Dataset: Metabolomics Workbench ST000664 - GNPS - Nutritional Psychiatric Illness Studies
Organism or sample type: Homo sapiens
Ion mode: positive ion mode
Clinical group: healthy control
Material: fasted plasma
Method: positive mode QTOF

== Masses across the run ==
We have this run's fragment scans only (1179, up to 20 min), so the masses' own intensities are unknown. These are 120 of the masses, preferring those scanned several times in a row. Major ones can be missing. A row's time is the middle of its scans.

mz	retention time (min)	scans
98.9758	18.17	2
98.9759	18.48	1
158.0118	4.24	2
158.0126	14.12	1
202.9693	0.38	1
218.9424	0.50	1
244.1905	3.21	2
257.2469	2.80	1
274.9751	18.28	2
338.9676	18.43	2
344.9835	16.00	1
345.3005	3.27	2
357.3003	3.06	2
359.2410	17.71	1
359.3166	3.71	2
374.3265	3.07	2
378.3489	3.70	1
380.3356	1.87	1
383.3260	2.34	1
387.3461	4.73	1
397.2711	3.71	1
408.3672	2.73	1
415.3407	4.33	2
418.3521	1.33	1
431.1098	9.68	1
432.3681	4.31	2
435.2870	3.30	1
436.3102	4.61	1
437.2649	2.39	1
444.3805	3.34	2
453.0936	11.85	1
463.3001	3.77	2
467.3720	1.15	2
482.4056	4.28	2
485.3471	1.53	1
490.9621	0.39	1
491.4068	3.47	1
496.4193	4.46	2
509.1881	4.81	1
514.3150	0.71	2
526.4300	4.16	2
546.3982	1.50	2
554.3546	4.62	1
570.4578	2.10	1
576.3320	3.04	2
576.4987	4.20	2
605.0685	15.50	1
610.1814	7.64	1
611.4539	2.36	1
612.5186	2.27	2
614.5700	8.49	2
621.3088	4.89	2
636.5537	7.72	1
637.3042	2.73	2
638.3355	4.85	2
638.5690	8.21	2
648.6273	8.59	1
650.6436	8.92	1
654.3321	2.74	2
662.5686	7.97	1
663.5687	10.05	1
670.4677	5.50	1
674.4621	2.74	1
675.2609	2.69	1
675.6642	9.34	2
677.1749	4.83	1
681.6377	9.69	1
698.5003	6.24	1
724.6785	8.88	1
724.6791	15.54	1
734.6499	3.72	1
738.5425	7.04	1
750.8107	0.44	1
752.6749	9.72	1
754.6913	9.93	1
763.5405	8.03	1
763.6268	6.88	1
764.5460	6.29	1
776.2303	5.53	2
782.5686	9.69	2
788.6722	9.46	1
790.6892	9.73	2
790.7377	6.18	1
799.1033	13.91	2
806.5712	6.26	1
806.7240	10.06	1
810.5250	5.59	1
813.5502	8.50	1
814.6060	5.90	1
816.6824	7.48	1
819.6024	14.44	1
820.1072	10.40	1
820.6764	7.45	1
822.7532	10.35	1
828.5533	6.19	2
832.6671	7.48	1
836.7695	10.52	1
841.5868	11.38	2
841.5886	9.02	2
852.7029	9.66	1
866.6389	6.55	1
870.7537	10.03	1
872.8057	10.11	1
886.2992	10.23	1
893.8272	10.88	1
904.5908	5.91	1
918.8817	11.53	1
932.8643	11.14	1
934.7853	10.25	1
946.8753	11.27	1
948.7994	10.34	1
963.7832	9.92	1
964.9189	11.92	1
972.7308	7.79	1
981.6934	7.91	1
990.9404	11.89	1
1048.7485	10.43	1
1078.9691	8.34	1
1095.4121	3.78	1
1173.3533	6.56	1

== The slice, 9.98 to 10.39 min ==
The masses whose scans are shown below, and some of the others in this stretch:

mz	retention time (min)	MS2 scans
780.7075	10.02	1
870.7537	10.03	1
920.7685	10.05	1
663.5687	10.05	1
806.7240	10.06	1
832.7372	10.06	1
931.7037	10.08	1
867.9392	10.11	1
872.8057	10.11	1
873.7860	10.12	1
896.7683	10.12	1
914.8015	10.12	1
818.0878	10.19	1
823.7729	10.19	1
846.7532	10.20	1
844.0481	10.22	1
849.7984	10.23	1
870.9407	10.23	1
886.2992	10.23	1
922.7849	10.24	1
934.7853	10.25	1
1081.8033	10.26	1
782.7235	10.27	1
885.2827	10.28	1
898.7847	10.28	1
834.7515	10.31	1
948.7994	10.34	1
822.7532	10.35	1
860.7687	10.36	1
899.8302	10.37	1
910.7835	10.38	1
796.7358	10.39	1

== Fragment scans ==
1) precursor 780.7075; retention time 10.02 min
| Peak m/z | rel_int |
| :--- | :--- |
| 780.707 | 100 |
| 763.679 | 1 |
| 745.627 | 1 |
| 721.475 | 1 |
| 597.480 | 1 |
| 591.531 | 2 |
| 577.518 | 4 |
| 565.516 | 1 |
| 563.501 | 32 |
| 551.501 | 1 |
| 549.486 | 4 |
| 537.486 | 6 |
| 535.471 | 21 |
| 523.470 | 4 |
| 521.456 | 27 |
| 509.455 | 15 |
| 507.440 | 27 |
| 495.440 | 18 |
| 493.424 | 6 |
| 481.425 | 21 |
triacylglycerol; TG 45:1; C48H90O6; [M+NH4]+.
Peaks:
- 481.425 C30H57O4+
- 493.424 C31H57O4+
- 495.440 C31H59O4+
- 507.440 C32H59O4+
- 509.455 C32H61O4+
- 521.456 C33H61O4+
- 523.470 C33H63O4+
- 535.471 C34H63O4+
- 537.486 C34H65O4+
- 549.486 C35H65O4+
- 563.501 C36H67O4+
- 577.518 C37H69O4+
- 763.679 C48H91O6+ (NH3 lost)
- 780.707 precursor

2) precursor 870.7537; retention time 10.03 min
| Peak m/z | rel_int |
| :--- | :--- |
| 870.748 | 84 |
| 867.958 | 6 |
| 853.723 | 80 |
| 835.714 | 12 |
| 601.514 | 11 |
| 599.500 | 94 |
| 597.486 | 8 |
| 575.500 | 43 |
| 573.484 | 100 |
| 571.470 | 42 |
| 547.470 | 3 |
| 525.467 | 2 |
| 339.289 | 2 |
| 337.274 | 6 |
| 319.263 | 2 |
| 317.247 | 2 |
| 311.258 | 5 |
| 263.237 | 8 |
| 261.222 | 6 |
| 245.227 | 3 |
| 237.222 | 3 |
triacylglycerol; TG 52:5; C55H96O6; [M+NH4]+.
Peaks:
- 261.222 C18H29O+
- 263.237 C18H31O+
- 311.258 C19H35O3+
- 337.274 C21H37O3+
- 571.470 C37H63O4+
- 573.484 C37H65O4+
- 575.500 C37H67O4+
- 597.486 C39H65O4+
- 599.500 C39H67O4+
- 835.714 C55H95O5+ (H2O + NH3 lost)
- 853.723 C55H97O6+ (NH3 lost)
- 870.748 precursor

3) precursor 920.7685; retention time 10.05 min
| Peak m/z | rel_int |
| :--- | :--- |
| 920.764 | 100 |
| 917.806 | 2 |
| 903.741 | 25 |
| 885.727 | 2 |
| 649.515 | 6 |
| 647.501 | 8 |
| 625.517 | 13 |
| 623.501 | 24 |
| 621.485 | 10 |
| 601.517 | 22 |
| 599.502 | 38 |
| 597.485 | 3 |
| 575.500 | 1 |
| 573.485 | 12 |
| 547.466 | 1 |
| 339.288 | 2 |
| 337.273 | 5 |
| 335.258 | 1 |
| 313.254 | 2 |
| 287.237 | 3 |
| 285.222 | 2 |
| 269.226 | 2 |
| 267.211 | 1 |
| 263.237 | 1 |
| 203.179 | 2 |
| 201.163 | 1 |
Level 3: TG 56:8 | C59H98O6 | [M+NH4]+. Sum composition; the individual chains are not resolved.
Peaks:
- 203.179 C15H23+
- 269.226 C20H29+
- 285.222 C20H29O+
- 287.237 C20H31O+
- 313.254 C22H33O+
- 337.273 C21H37O3+
- 339.288 C21H39O3+
- 573.485 C37H65O4+
- 597.485 C39H65O4+
- 599.502 C39H67O4+
- 601.517 C39H69O4+
- 621.485 C41H65O4+
- 623.501 C41H67O4+
- 625.517 C41H69O4+
- 647.501 C43H67O4+
- 649.515 C43H69O4+
- 885.727 C59H97O5+ (H2O + NH3 lost)
- 903.741 C59H99O6+ (NH3 lost)
- 920.764 precursor

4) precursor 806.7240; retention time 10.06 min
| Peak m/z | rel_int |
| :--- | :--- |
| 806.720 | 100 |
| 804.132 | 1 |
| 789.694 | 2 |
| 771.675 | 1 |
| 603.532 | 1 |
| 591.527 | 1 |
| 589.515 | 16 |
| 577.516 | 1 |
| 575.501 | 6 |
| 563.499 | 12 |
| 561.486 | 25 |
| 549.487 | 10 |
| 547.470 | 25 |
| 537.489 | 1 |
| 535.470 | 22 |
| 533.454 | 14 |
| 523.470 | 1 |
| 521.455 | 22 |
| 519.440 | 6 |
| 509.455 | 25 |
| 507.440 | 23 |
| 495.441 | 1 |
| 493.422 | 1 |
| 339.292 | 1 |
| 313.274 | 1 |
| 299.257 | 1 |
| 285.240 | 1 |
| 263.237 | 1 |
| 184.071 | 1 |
[M+NH4]+ of TG 47:2, C50H92O6 (rule-based lipid annotation).
Peaks:
- 507.440 C32H59O4+
- 509.455 C32H61O4+
- 519.440 C33H59O4+
- 521.455 C33H61O4+
- 523.470 C33H63O4+
- 533.454 C34H61O4+
- 535.470 C34H63O4+
- 537.489 C34H65O4+
- 547.470 C35H63O4+
- 549.487 C35H65O4+
- 561.486 C36H65O4+
- 575.501 C37H67O4+
- 577.516 C37H69O4+
- 603.532 C39H71O4+
- 789.694 C50H93O6+ (NH3 lost)
- 806.720 precursor

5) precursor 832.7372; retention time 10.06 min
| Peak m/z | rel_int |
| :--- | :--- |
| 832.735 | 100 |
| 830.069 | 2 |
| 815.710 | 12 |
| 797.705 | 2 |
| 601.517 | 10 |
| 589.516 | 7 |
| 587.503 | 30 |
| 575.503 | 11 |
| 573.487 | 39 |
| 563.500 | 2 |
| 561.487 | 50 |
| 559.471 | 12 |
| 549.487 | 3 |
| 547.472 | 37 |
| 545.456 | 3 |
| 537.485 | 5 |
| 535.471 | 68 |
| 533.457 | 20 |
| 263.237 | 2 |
triacylglycerol; TG 49:3; C52H94O6; [M+NH4]+. Sum composition; the individual chains are not resolved.
Peaks:
- 533.457 C34H61O4+
- 535.471 C34H63O4+
- 537.485 C34H65O4+
- 545.456 C35H61O4+
- 547.472 C35H63O4+
- 549.487 C35H65O4+
- 559.471 C36H63O4+
- 561.487 C36H65O4+
- 573.487 C37H65O4+
- 575.503 C37H67O4+
- 587.503 C38H67O4+
- 589.516 C38H69O4+
- 601.517 C39H69O4+
- 815.710 C52H95O6+ (NH3 lost)
- 832.735 precursor

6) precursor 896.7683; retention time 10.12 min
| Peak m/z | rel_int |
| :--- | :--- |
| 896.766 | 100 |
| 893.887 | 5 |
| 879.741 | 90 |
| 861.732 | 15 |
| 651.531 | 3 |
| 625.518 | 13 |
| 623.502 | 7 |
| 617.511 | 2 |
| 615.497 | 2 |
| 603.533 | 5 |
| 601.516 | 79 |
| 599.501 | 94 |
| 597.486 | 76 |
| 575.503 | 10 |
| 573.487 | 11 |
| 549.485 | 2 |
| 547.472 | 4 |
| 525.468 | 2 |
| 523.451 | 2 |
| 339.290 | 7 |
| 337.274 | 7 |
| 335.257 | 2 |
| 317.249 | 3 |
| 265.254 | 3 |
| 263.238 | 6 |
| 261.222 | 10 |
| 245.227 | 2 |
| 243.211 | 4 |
triacylglycerol; TG 54:6; C57H98O6; [M+NH4]+. Only the total of carbons and double bonds is known.
Peaks:
- 261.222 C18H29O+
- 263.238 C18H31O+
- 337.274 C21H37O3+
- 339.290 C21H39O3+
- 547.472 C35H63O4+
- 573.487 C37H65O4+
- 575.503 C37H67O4+
- 597.486 C39H65O4+
- 599.501 C39H67O4+
- 601.516 C39H69O4+
- 603.533 C39H71O4+
- 623.502 C41H67O4+
- 625.518 C41H69O4+
- 861.732 C57H97O5+ (H2O + NH3 lost)
- 879.741 C57H99O6+ (NH3 lost)
- 896.766 precursor

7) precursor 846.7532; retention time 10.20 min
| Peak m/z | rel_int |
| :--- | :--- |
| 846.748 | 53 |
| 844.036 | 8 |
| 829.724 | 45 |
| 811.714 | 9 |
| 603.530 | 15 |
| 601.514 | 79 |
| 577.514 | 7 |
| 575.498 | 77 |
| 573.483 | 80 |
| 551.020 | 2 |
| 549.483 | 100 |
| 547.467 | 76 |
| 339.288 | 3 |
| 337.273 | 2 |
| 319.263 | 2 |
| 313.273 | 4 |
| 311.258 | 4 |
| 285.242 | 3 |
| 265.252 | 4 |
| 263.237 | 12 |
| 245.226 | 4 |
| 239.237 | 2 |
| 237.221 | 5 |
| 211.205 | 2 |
[M+NH4]+ of TG 50:3, C53H96O6 (rule-based lipid annotation).
Peaks:
- 237.221 C16H29O+
- 263.237 C18H31O+
- 265.252 C18H33O+
- 313.273 C19H37O3+
- 811.714 C53H95O5+ (H2O + NH3 lost)
- 829.724 C53H97O6+ (NH3 lost)
- 846.748 precursor

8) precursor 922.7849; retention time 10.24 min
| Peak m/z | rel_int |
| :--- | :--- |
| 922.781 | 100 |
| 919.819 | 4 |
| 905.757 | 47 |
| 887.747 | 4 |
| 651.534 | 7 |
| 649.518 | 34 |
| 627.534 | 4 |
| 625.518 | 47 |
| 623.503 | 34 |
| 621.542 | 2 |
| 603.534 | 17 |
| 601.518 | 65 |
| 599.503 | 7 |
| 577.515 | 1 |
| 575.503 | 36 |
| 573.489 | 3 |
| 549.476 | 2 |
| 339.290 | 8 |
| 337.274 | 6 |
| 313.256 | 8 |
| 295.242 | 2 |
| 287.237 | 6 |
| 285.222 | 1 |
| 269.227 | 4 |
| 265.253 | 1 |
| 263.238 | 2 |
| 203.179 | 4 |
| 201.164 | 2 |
triacylglycerol; TG 56:7; C59H100O6; [M+NH4]+.
Peaks:
- 203.179 C15H23+
- 269.227 C20H29+
- 287.237 C20H31O+
- 337.274 C21H37O3+
- 339.290 C21H39O3+
- 573.489 C37H65O4+
- 575.503 C37H67O4+
- 599.503 C39H67O4+
- 601.518 C39H69O4+
- 603.534 C39H71O4+
- 623.503 C41H67O4+
- 625.518 C41H69O4+
- 627.534 C41H71O4+
- 649.518 C43H69O4+
- 651.534 C43H71O4+
- 887.747 C59H99O5+ (H2O + NH3 lost)
- 905.757 C59H101O6+ (NH3 lost)
- 922.781 precursor

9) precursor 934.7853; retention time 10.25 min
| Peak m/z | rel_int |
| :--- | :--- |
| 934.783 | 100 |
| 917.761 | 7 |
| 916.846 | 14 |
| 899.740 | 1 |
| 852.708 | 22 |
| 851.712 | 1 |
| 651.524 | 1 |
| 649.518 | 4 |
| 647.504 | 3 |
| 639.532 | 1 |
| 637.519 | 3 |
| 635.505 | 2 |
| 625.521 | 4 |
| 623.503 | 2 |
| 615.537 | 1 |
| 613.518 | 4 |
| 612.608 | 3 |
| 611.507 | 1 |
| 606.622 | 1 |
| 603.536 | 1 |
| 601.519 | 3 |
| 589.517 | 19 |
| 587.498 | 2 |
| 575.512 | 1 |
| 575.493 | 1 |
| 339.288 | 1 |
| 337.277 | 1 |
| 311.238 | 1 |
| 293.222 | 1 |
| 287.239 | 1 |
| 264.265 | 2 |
The ion is C60H104NO6+.
Peaks:
- 311.238 C22H31O+
- 339.288 C21H39O3+
- 589.517 C38H69O4+
- 601.519 C39H69O4+
- 603.536 C39H71O4+
- 612.608 C42H78NO+
- 613.518 C40H69O4+
- 623.503 C41H67O4+
- 625.521 C41H69O4+
- 635.505 C42H67O4+
- 637.519 C42H69O4+
- 647.504 C43H67O4+
- 649.518 C43H69O4+
- 851.712 C55H95O6+ (C5H9N lost)
- 852.708 C54H94NO6+ (C6H10 lost)
- 917.761 C60H101O6+ (NH3 lost)
- 934.783 precursor

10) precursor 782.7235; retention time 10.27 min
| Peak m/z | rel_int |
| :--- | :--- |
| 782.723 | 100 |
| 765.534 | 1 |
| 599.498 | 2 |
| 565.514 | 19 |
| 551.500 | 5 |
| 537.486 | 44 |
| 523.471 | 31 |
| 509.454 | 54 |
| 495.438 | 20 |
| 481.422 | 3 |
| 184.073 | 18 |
Level 3: TG 45:0 | C48H92O6 | [M+NH4]+. Sum composition; the individual chains are not resolved.
Peaks:
- 495.438 C31H59O4+
- 509.454 C32H61O4+
- 523.471 C33H63O4+
- 537.486 C34H65O4+
- 782.723 precursor

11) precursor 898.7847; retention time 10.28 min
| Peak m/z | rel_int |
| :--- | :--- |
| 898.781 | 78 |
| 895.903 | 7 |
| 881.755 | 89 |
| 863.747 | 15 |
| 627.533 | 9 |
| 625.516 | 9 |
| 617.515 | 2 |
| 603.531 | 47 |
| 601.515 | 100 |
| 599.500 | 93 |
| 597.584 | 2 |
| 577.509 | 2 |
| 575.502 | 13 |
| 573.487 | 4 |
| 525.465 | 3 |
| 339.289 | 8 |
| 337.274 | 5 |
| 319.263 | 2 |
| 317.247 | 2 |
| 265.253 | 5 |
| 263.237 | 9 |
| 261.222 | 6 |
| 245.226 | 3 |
[M+NH4]+ of TG 54:5, C57H100O6 (rule-based lipid annotation). Sum composition; the individual chains are not resolved.
Peaks:
- 261.222 C18H29O+
- 263.237 C18H31O+
- 265.253 C18H33O+
- 337.274 C21H37O3+
- 339.289 C21H39O3+
- 575.502 C37H67O4+
- 599.500 C39H67O4+
- 601.515 C39H69O4+
- 603.531 C39H71O4+
- 625.516 C41H69O4+
- 627.533 C41H71O4+
- 863.747 C57H99O5+ (H2O + NH3 lost)
- 881.755 C57H101O6+ (NH3 lost)
- 898.781 precursor

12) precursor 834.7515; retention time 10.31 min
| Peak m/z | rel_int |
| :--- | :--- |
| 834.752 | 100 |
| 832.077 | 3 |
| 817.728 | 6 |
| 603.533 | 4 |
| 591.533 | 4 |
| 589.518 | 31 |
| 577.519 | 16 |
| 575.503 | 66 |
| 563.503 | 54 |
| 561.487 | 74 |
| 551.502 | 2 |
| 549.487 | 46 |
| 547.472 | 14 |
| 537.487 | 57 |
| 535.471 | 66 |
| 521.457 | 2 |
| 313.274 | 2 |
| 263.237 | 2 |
triacylglycerol; TG 49:2; C52H96O6; [M+NH4]+. Sum composition; the individual chains are not resolved.
Peaks:
- 535.471 C34H63O4+
- 537.487 C34H65O4+
- 547.472 C35H63O4+
- 549.487 C35H65O4+
- 561.487 C36H65O4+
- 563.503 C36H67O4+
- 575.503 C37H67O4+
- 577.519 C37H69O4+
- 589.518 C38H69O4+
- 591.533 C38H71O4+
- 603.533 C39H71O4+
- 817.728 C52H97O6+ (NH3 lost)
- 834.752 precursor

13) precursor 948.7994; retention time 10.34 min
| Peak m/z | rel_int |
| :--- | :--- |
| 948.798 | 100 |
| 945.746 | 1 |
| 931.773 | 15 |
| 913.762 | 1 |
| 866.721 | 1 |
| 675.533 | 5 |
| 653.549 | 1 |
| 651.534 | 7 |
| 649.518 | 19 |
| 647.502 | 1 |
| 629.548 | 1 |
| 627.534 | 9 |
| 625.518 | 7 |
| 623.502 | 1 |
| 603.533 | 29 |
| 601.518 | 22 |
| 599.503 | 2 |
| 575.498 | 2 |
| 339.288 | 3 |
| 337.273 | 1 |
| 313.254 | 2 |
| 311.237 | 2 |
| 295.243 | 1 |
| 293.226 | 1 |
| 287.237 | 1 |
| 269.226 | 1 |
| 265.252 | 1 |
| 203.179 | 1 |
Lipid: TG 58:8 (C61H102O6, [M+NH4]+).
Peaks:
- 311.237 C22H31O+
- 313.254 C22H33O+
- 339.288 C21H39O3+
- 599.503 C39H67O4+
- 601.518 C39H69O4+
- 603.533 C39H71O4+
- 625.518 C41H69O4+
- 627.534 C41H71O4+
- 649.518 C43H69O4+
- 651.534 C43H71O4+
- 675.533 C45H71O4+
- 931.773 C61H103O6+ (NH3 lost)
- 948.798 precursor

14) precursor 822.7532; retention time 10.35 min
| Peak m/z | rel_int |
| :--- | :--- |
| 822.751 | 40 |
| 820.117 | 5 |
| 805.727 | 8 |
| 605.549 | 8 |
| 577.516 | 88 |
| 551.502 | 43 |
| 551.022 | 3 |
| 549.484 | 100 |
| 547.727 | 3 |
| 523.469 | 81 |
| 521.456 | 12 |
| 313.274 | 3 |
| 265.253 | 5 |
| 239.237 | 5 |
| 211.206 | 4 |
triacylglycerol; TG 48:1; C51H96O6; [M+NH4]+. Only the total of carbons and double bonds is known.
Peaks:
- 239.237 C16H31O+
- 265.253 C18H33O+
- 521.456 C33H61O4+
- 523.469 C33H63O4+
- 549.484 C35H65O4+
- 551.502 C35H67O4+
- 577.516 C37H69O4+
- 605.549 C39H73O4+
- 805.727 C51H97O6+ (NH3 lost)
- 822.751 precursor

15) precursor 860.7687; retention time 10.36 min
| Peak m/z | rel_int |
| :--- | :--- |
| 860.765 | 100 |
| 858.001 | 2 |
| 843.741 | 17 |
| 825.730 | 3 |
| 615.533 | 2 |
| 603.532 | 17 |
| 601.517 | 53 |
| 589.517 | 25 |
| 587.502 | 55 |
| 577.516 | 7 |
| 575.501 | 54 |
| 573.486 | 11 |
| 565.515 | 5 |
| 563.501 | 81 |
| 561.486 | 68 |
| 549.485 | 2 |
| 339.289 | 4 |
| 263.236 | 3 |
[M+NH4]+ of TG 51:3, C54H98O6 (rule-based lipid annotation).
Peaks:
- 263.236 C18H31O+
- 339.289 C21H39O3+
- 561.486 C36H65O4+
- 563.501 C36H67O4+
- 573.486 C37H65O4+
- 575.501 C37H67O4+
- 577.516 C37H69O4+
- 587.502 C38H67O4+
- 589.517 C38H69O4+
- 601.517 C39H69O4+
- 603.532 C39H71O4+
- 843.741 C54H99O6+ (NH3 lost)
- 860.765 precursor

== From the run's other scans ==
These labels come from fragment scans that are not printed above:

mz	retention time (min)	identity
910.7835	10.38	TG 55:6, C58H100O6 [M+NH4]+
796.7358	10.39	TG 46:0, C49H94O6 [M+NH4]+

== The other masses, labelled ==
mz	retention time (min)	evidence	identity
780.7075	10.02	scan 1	TG 45:1, C48H90O6 [M+NH4]+
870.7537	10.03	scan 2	TG 52:5, C55H96O6 [M+NH4]+
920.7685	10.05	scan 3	TG 56:8, C59H98O6 [M+NH4]+
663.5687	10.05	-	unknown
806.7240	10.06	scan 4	TG 47:2, C50H92O6 [M+NH4]+
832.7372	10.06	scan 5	TG 49:3, C52H94O6 [M+NH4]+
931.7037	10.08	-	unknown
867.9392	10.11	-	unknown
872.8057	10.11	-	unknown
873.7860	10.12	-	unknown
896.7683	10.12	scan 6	TG 54:6, C57H98O6 [M+NH4]+
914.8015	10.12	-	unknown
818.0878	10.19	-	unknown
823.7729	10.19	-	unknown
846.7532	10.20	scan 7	TG 50:3, C53H96O6 [M+NH4]+
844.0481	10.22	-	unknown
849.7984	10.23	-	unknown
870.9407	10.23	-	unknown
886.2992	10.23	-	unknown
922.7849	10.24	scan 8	TG 56:7, C59H100O6 [M+NH4]+
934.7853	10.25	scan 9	C60H104NO6+
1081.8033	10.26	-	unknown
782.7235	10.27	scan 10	TG 45:0, C48H92O6 [M+NH4]+
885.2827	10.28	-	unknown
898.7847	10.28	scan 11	TG 54:5, C57H100O6 [M+NH4]+
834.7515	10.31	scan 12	TG 49:2, C52H96O6 [M+NH4]+
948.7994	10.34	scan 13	TG 58:8, C61H102O6 [M+NH4]+
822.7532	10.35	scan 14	TG 48:1, C51H96O6 [M+NH4]+
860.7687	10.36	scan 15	TG 51:3, C54H98O6 [M+NH4]+
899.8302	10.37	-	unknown